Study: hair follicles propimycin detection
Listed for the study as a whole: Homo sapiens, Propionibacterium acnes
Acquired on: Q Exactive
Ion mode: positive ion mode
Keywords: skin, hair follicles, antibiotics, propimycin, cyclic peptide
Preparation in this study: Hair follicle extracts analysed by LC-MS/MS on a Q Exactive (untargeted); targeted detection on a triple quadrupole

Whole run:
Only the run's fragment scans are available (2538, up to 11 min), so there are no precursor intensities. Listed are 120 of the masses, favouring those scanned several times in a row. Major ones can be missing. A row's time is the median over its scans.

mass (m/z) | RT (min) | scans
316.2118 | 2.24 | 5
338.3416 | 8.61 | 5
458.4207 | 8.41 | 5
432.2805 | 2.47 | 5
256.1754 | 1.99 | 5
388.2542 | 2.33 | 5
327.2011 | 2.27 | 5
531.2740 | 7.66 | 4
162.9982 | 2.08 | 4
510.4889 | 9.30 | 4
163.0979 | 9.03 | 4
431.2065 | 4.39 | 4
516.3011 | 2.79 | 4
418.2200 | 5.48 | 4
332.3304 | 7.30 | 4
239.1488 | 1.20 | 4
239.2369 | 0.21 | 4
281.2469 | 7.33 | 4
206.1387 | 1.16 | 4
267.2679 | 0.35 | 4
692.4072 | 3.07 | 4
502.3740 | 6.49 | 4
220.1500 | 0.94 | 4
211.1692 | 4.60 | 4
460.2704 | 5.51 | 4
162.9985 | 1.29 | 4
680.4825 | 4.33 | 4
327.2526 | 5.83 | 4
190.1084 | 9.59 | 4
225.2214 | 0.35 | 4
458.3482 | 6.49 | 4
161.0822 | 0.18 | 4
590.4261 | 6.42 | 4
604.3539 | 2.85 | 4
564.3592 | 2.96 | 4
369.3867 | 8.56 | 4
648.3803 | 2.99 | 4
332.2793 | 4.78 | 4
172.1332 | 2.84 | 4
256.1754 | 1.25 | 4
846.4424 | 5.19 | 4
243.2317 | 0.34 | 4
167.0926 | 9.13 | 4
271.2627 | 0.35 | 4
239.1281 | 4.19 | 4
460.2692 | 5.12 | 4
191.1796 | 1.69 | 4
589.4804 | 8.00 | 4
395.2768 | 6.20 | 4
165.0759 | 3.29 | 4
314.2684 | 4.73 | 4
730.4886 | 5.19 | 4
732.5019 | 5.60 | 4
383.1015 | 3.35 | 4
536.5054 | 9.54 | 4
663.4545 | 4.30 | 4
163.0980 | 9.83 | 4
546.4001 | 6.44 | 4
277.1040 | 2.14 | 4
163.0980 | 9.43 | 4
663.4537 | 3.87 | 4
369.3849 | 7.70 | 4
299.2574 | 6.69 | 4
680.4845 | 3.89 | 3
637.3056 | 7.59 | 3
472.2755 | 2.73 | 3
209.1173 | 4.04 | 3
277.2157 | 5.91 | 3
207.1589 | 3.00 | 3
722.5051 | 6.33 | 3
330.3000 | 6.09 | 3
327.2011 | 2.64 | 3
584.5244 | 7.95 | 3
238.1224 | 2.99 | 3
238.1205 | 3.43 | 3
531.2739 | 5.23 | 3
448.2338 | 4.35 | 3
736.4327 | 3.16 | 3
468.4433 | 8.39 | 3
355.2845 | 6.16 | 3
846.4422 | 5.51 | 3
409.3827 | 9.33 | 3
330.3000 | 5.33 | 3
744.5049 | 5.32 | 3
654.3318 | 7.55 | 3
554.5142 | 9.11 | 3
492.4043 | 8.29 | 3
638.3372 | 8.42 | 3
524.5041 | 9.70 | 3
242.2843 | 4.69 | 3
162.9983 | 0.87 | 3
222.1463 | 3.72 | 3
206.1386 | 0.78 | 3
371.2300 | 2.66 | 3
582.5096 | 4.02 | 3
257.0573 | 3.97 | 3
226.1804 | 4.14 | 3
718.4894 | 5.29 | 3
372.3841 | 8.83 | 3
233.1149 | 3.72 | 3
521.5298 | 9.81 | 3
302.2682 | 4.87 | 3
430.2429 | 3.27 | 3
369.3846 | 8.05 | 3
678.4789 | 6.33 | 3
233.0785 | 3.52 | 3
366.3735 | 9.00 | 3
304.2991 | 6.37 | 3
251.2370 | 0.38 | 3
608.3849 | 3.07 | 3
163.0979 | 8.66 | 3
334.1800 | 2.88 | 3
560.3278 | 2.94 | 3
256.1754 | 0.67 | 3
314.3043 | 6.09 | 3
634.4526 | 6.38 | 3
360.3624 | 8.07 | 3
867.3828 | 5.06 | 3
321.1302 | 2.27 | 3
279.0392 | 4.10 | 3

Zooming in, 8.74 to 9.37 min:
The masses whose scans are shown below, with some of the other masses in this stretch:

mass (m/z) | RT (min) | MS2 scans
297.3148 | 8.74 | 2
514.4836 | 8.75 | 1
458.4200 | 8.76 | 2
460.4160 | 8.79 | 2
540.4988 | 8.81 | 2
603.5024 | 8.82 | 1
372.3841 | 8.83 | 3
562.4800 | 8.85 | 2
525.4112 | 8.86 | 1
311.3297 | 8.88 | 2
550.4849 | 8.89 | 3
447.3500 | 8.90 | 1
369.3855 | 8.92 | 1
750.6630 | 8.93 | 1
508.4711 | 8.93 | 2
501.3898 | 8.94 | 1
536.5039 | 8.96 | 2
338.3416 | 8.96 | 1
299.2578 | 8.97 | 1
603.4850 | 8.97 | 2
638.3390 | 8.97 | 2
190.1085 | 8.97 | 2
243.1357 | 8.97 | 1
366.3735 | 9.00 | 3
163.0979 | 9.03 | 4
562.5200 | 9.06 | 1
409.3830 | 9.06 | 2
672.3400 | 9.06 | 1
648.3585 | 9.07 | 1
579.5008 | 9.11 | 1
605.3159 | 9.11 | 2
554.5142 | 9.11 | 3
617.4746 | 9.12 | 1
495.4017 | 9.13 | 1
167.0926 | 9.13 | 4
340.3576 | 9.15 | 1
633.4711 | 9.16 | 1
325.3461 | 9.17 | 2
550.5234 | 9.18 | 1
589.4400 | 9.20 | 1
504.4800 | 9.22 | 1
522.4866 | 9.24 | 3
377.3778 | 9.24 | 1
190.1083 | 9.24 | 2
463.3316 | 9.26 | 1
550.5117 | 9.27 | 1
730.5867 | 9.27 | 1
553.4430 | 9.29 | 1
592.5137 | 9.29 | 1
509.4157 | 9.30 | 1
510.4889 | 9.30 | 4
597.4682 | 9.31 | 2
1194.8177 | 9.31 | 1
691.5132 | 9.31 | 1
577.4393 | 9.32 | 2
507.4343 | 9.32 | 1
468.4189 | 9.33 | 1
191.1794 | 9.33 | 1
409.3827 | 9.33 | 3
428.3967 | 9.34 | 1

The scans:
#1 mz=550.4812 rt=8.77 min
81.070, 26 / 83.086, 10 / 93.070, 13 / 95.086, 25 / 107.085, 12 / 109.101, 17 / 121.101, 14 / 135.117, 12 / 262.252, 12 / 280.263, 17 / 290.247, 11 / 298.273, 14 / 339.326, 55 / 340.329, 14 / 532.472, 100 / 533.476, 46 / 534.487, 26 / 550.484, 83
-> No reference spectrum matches. No formula scored well. Losses from the precursor: H2O to 532.472. Fragments with one fitting formula: 109.101 C8H13+, 107.085 C8H11+, 95.086 C7H11+, 93.070 C7H9+, 83.086 C6H11+, 81.070 C6H9+.

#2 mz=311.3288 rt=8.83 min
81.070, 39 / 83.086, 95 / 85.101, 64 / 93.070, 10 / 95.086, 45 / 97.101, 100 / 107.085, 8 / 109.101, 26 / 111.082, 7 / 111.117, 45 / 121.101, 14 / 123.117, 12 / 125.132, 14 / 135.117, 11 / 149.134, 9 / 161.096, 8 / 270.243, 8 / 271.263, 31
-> Best ion formula, uncertain: C21H43O+.
Chance of each structure for C21H42O [M+H]+:
0.08 henicosan-6-one, CCCCCCCCCCCCCCCC(=O)CCCCC
0.03 6Z-Heneicosen-11-ol, CCCCCC=CCCCC(O)CCCCCCCCCC
0.03 henicosan-5-one, CCCCCCCCCCCCCCCCC(=O)CCCC
0.86 other
Peak assignments:
125.132 C9H17+
111.117 C8H15+
109.101 C8H13+
97.101 C7H13+
95.086 C7H11+
85.101 C6H13+
83.086 C6H11+
81.070 C6H9+

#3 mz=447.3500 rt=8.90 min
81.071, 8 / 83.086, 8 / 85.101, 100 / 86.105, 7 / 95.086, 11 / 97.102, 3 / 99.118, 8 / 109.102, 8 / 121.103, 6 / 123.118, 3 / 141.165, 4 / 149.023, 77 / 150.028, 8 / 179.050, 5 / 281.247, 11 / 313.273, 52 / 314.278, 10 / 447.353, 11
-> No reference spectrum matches. Formula candidates: C25H51O4S+ 0.41. Fragments with one fitting formula: 99.118 C7H15+, 95.086 C7H11+, 85.101 C6H13+, 83.086 C6H11+.

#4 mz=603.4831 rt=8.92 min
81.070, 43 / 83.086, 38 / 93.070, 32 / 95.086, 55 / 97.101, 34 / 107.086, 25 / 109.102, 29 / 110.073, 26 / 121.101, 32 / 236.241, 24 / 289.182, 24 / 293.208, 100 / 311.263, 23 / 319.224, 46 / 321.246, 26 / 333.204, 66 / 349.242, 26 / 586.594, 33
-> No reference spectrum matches. No formula scored well. Fragments with one fitting formula: 107.086 C8H11+, 97.101 C7H13+, 95.086 C7H11+, 93.070 C7H9+, 83.086 C6H11+, 81.070 C6H9+.

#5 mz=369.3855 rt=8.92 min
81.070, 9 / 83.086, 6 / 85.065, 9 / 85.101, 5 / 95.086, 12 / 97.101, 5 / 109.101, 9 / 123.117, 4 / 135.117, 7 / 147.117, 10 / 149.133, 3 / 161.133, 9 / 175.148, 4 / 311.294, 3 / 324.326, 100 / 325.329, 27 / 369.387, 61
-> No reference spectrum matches. No formula scored well. Fragments with one fitting formula: 161.133 C12H17+, 147.117 C11H15+, 109.101 C8H13+, 97.101 C7H13+, 95.086 C7H11+, 85.065 C5H9O+, 83.086 C6H11+, 81.070 C6H9+.

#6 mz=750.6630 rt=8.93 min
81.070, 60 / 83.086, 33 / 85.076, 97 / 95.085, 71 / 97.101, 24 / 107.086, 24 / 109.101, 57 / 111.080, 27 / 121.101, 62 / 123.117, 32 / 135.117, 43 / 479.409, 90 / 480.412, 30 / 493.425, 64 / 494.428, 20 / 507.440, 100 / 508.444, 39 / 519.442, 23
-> triacylglycerol; TG 43:2; C46H84O6; [M+NH4]+.
Peak assignments:
519.442 C33H59O4+
507.440 C32H59O4+
493.425 C31H57O4+
479.409 C30H55O4+
111.080 C7H11O+
109.101 C8H13+
107.086 C8H11+
97.101 C7H13+
95.085 C7H11+
83.086 C6H11+
81.070 C6H9+

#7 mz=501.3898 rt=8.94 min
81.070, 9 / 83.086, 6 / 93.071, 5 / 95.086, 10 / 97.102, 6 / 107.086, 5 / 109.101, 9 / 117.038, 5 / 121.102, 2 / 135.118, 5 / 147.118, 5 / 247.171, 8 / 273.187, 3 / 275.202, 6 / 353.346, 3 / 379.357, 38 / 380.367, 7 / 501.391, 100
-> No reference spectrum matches. No formula scored well. Fragments with one fitting formula: 109.101 C8H13+, 107.086 C8H11+, 95.086 C7H11+, 93.071 C7H9+, 81.070 C6H9+.

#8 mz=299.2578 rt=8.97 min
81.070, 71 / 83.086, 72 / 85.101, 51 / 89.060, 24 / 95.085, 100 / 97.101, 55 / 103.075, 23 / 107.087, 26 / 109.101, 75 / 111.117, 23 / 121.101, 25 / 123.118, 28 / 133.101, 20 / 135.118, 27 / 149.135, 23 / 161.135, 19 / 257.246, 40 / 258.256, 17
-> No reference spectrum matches. Formula candidates: C18H35O3+ 0.62. Under C18H35O3+: peaks explained: 257.246 C16H33O2+, 133.101 C10H13+, 111.117 C8H15+, 109.101 C8H13+, 103.075 C5H11O2+, 97.101 C7H13+, 95.085 C7H11+, 85.101 C6H13+, 83.086 C6H11+, 81.070 C6H9+. Losses from the precursor: C2H2O to 257.246.

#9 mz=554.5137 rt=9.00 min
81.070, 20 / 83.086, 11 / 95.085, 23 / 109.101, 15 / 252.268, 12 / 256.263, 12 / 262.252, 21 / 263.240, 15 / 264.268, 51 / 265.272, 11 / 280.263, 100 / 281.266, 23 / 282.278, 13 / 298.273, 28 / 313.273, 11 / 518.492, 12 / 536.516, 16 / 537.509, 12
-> Likely formula C34H67NO4 ([M+H]+, ion C34H68NO4+).
Peak assignments:
518.492 C34H64NO2+ (2 H2O lost)
313.273 C19H37O3+
298.273 C18H36NO2+
282.278 C18H36NO+
280.263 C18H34NO+
264.268 C18H34N+
262.252 C18H32N+
256.263 C16H34NO+
252.268 C17H34N+
109.101 C8H13+
95.085 C7H11+
83.086 C6H11+
81.070 C6H9+

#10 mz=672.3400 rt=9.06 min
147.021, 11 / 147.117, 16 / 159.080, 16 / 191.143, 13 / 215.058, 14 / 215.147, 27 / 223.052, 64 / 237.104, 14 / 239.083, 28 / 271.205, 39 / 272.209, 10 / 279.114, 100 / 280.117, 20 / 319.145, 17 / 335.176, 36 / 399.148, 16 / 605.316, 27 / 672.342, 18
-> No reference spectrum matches. No formula scored well. Fragments with one fitting formula: 147.117 C11H15+.

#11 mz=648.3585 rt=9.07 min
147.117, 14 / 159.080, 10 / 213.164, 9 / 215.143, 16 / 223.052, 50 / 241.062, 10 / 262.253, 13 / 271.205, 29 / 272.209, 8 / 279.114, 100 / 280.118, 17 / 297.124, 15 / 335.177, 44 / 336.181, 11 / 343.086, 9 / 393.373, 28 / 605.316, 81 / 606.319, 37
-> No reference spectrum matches. No formula scored well. Fragments with one fitting formula: 147.117 C11H15+.

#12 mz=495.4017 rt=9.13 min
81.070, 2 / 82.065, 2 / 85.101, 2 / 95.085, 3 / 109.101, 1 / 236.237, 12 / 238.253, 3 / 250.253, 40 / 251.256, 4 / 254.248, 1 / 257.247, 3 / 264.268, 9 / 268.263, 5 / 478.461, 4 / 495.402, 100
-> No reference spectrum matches. No formula scored well. Fragments with one fitting formula: 95.085 C7H11+, 82.065 C5H8N+.

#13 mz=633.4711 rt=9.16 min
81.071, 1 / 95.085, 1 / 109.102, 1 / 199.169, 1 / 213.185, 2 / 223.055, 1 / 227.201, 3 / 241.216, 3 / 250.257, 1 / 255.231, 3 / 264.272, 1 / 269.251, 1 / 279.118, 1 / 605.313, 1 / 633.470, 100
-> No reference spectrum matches. Formula candidates: C38H65O7+ 0.68. If right, neutral C38H64O7, [M+H]+. Under C38H65O7+: fragment formulas: 255.231 C16H31O2+, 241.216 C15H29O2+, 227.201 C14H27O2+, 213.185 C13H25O2+, 199.169 C12H23O2+, 95.085 C7H11+, 81.071 C6H9+.

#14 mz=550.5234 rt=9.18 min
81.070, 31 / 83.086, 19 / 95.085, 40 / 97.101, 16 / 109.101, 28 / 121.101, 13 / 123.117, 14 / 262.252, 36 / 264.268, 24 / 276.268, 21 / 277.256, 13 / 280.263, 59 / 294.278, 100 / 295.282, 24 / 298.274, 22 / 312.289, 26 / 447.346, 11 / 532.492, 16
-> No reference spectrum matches. No formula scored well. Fragments with one fitting formula: 109.101 C8H13+, 97.101 C7H13+, 95.085 C7H11+, 83.086 C6H11+, 81.070 C6H9+.

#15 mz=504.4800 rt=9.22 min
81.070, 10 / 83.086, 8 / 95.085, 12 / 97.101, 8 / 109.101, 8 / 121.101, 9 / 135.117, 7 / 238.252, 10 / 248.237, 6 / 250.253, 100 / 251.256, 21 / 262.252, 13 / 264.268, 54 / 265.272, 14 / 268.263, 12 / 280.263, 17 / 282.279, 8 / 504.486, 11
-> ceramide; Cer 33:2;O2; C33H63NO3; [M+H-H2O]+.
Peak assignments:
282.279 C18H36NO+
280.263 C18H34NO+
268.263 C17H34NO+
264.268 C18H34N+
262.252 C18H32N+
250.253 C17H32N+
248.237 C17H30N+
238.252 C16H32N+
109.101 C8H13+
97.101 C7H13+
95.085 C7H11+
83.086 C6H11+
81.070 C6H9+

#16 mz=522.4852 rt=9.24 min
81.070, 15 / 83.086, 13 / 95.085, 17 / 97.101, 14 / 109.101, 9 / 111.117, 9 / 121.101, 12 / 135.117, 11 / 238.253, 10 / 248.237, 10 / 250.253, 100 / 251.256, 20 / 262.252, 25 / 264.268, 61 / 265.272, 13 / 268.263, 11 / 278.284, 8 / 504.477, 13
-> ceramide; Cer 33:2;O2; C33H63NO3; [M+H]+.
Peak assignments:
504.477 C33H62NO2+ (H2O lost)
278.284 C19H36N+
268.263 C17H34NO+
264.268 C18H34N+
262.252 C18H32N+
250.253 C17H32N+
248.237 C17H30N+
238.253 C16H32N+
111.117 C8H15+
109.101 C8H13+
97.101 C7H13+
95.085 C7H11+
83.086 C6H11+
81.070 C6H9+

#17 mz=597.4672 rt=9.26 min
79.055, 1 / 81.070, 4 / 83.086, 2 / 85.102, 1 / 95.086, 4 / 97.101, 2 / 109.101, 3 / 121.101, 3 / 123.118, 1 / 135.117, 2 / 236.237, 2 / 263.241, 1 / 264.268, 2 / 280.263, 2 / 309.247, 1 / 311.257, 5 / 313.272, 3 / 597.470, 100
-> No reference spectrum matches. No formula scored well. Fragments with one fitting formula: 109.101 C8H13+, 97.101 C7H13+, 95.086 C7H11+, 85.102 C6H13+, 83.086 C6H11+, 81.070 C6H9+, 79.055 C6H7+.

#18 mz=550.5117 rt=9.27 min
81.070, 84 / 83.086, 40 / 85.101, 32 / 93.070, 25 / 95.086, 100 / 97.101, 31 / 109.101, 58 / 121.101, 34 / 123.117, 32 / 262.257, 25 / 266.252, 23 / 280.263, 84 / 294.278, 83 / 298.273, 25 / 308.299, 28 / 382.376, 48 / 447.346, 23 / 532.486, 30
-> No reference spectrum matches. No formula scored well. Fragments with one fitting formula: 109.101 C8H13+, 97.101 C7H13+, 95.086 C7H11+, 93.070 C7H9+, 85.101 C6H13+, 83.086 C6H11+, 81.070 C6H9+.

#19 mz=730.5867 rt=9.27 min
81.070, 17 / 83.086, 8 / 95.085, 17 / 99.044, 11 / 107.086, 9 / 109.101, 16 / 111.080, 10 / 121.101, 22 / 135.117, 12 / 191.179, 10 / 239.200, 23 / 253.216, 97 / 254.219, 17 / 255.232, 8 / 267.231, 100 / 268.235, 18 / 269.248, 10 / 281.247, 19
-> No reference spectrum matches. No formula scored well. Fragments with one fitting formula: 109.101 C8H13+, 107.086 C8H11+, 95.085 C7H11+, 81.070 C6H9+.

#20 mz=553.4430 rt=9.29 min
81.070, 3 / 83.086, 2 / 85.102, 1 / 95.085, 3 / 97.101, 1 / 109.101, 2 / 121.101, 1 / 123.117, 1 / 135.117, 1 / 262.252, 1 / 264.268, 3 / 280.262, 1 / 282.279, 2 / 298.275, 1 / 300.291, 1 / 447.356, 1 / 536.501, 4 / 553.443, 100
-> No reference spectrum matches. No formula scored well. Fragments with one fitting formula: 109.101 C8H13+, 97.101 C7H13+, 95.085 C7H11+, 85.102 C6H13+, 83.086 C6H11+, 81.070 C6H9+.

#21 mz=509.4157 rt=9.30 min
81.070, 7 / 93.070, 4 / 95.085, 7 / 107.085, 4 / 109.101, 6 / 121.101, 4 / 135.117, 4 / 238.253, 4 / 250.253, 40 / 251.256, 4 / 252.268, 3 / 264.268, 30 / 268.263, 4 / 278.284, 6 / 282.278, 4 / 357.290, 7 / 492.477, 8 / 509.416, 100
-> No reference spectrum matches. No formula scored well. Fragments with one fitting formula: 109.101 C8H13+, 107.085 C8H11+, 95.085 C7H11+, 93.070 C7H9+, 81.070 C6H9+.

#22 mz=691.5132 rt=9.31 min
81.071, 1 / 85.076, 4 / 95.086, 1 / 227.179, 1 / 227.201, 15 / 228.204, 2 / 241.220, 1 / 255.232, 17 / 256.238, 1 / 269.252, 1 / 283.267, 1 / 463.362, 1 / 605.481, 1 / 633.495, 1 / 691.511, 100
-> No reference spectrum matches. No formula scored well. Fragments with one fitting formula: 95.086 C7H11+, 85.076 C4H9N2+.

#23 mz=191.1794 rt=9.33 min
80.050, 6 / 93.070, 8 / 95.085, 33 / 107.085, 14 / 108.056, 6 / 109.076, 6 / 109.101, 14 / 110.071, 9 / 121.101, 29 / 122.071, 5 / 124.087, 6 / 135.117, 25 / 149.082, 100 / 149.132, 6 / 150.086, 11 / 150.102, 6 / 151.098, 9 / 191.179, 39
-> Ion formula C14H23+; adduct and structure open.
Peak assignments:
191.179 precursor
149.132 C11H17+ (C3H6 lost)
109.101 C8H13+ (C6H10 lost)
107.085 C8H11+ (C6H12 lost)
95.085 C7H11+ (C7H12 lost)
93.070 C7H9+ (C7H14 lost)

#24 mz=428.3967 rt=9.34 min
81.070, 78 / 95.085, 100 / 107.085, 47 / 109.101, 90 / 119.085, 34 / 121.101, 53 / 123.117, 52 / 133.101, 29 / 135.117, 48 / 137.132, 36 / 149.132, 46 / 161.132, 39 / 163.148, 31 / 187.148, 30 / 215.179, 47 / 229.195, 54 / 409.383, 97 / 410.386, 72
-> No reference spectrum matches. No formula scored well. Losses from the precursor: H2O to 410.386. Fragments with one fitting formula: 163.148 C12H19+, 161.132 C12H17+, 149.132 C11H17+, 137.132 C10H17+, 133.101 C10H13+, 119.085 C9H11+, 109.101 C8H13+, 107.085 C8H11+, 95.085 C7H11+, 81.070 C6H9+.

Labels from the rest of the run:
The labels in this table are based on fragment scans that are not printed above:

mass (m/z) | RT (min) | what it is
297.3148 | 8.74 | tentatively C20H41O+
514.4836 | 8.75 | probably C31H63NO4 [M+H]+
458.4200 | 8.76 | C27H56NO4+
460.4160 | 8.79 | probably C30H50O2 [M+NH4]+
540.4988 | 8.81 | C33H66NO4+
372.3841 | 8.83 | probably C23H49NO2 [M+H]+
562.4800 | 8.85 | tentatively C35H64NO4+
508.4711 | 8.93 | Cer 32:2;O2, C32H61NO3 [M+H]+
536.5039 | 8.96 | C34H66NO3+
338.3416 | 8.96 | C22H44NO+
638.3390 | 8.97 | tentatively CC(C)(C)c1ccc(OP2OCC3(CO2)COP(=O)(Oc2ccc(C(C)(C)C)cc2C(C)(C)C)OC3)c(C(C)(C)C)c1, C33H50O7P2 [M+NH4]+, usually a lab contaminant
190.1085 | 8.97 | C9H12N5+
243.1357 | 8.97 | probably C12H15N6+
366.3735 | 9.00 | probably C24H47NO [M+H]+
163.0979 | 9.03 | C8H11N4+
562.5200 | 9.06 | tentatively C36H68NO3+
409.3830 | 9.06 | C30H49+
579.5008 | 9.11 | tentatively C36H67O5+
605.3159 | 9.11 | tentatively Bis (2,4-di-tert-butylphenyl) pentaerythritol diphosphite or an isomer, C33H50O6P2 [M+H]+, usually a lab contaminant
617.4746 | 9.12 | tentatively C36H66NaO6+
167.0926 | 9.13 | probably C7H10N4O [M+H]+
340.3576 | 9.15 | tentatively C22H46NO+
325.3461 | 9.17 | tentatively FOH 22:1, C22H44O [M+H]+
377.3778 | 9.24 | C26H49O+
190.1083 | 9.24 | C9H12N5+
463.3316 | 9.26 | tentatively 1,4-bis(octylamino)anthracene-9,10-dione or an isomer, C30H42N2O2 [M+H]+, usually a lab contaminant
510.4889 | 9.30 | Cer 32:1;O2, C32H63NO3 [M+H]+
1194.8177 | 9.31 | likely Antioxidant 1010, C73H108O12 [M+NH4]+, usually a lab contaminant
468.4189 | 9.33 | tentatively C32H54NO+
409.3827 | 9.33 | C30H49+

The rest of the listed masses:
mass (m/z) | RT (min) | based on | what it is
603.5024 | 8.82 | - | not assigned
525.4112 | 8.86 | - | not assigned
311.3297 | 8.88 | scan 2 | tentatively C21H43O+
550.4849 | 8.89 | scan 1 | not assigned
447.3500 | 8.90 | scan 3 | not assigned
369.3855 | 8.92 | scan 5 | not assigned
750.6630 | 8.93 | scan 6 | TG 43:2, C46H84O6 [M+NH4]+
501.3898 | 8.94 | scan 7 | not assigned
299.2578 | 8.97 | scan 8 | not assigned
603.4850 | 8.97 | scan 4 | not assigned
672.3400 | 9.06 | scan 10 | not assigned
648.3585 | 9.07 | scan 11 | not assigned
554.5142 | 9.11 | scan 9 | probably C34H67NO4 [M+H]+
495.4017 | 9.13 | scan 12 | not assigned
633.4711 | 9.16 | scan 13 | not assigned
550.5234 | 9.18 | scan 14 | not assigned
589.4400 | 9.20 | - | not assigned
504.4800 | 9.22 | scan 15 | Cer 33:2;O2, C33H63NO3 [M+H-H2O]+
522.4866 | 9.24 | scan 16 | Cer 33:2;O2, C33H63NO3 [M+H]+
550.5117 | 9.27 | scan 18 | not assigned
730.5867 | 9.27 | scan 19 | not assigned
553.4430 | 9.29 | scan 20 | not assigned
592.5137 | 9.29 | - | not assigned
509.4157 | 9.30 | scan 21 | not assigned
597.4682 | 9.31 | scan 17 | not assigned
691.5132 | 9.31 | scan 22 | not assigned
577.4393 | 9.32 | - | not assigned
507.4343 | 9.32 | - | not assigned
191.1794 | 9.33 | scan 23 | C14H23+
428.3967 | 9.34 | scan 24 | not assigned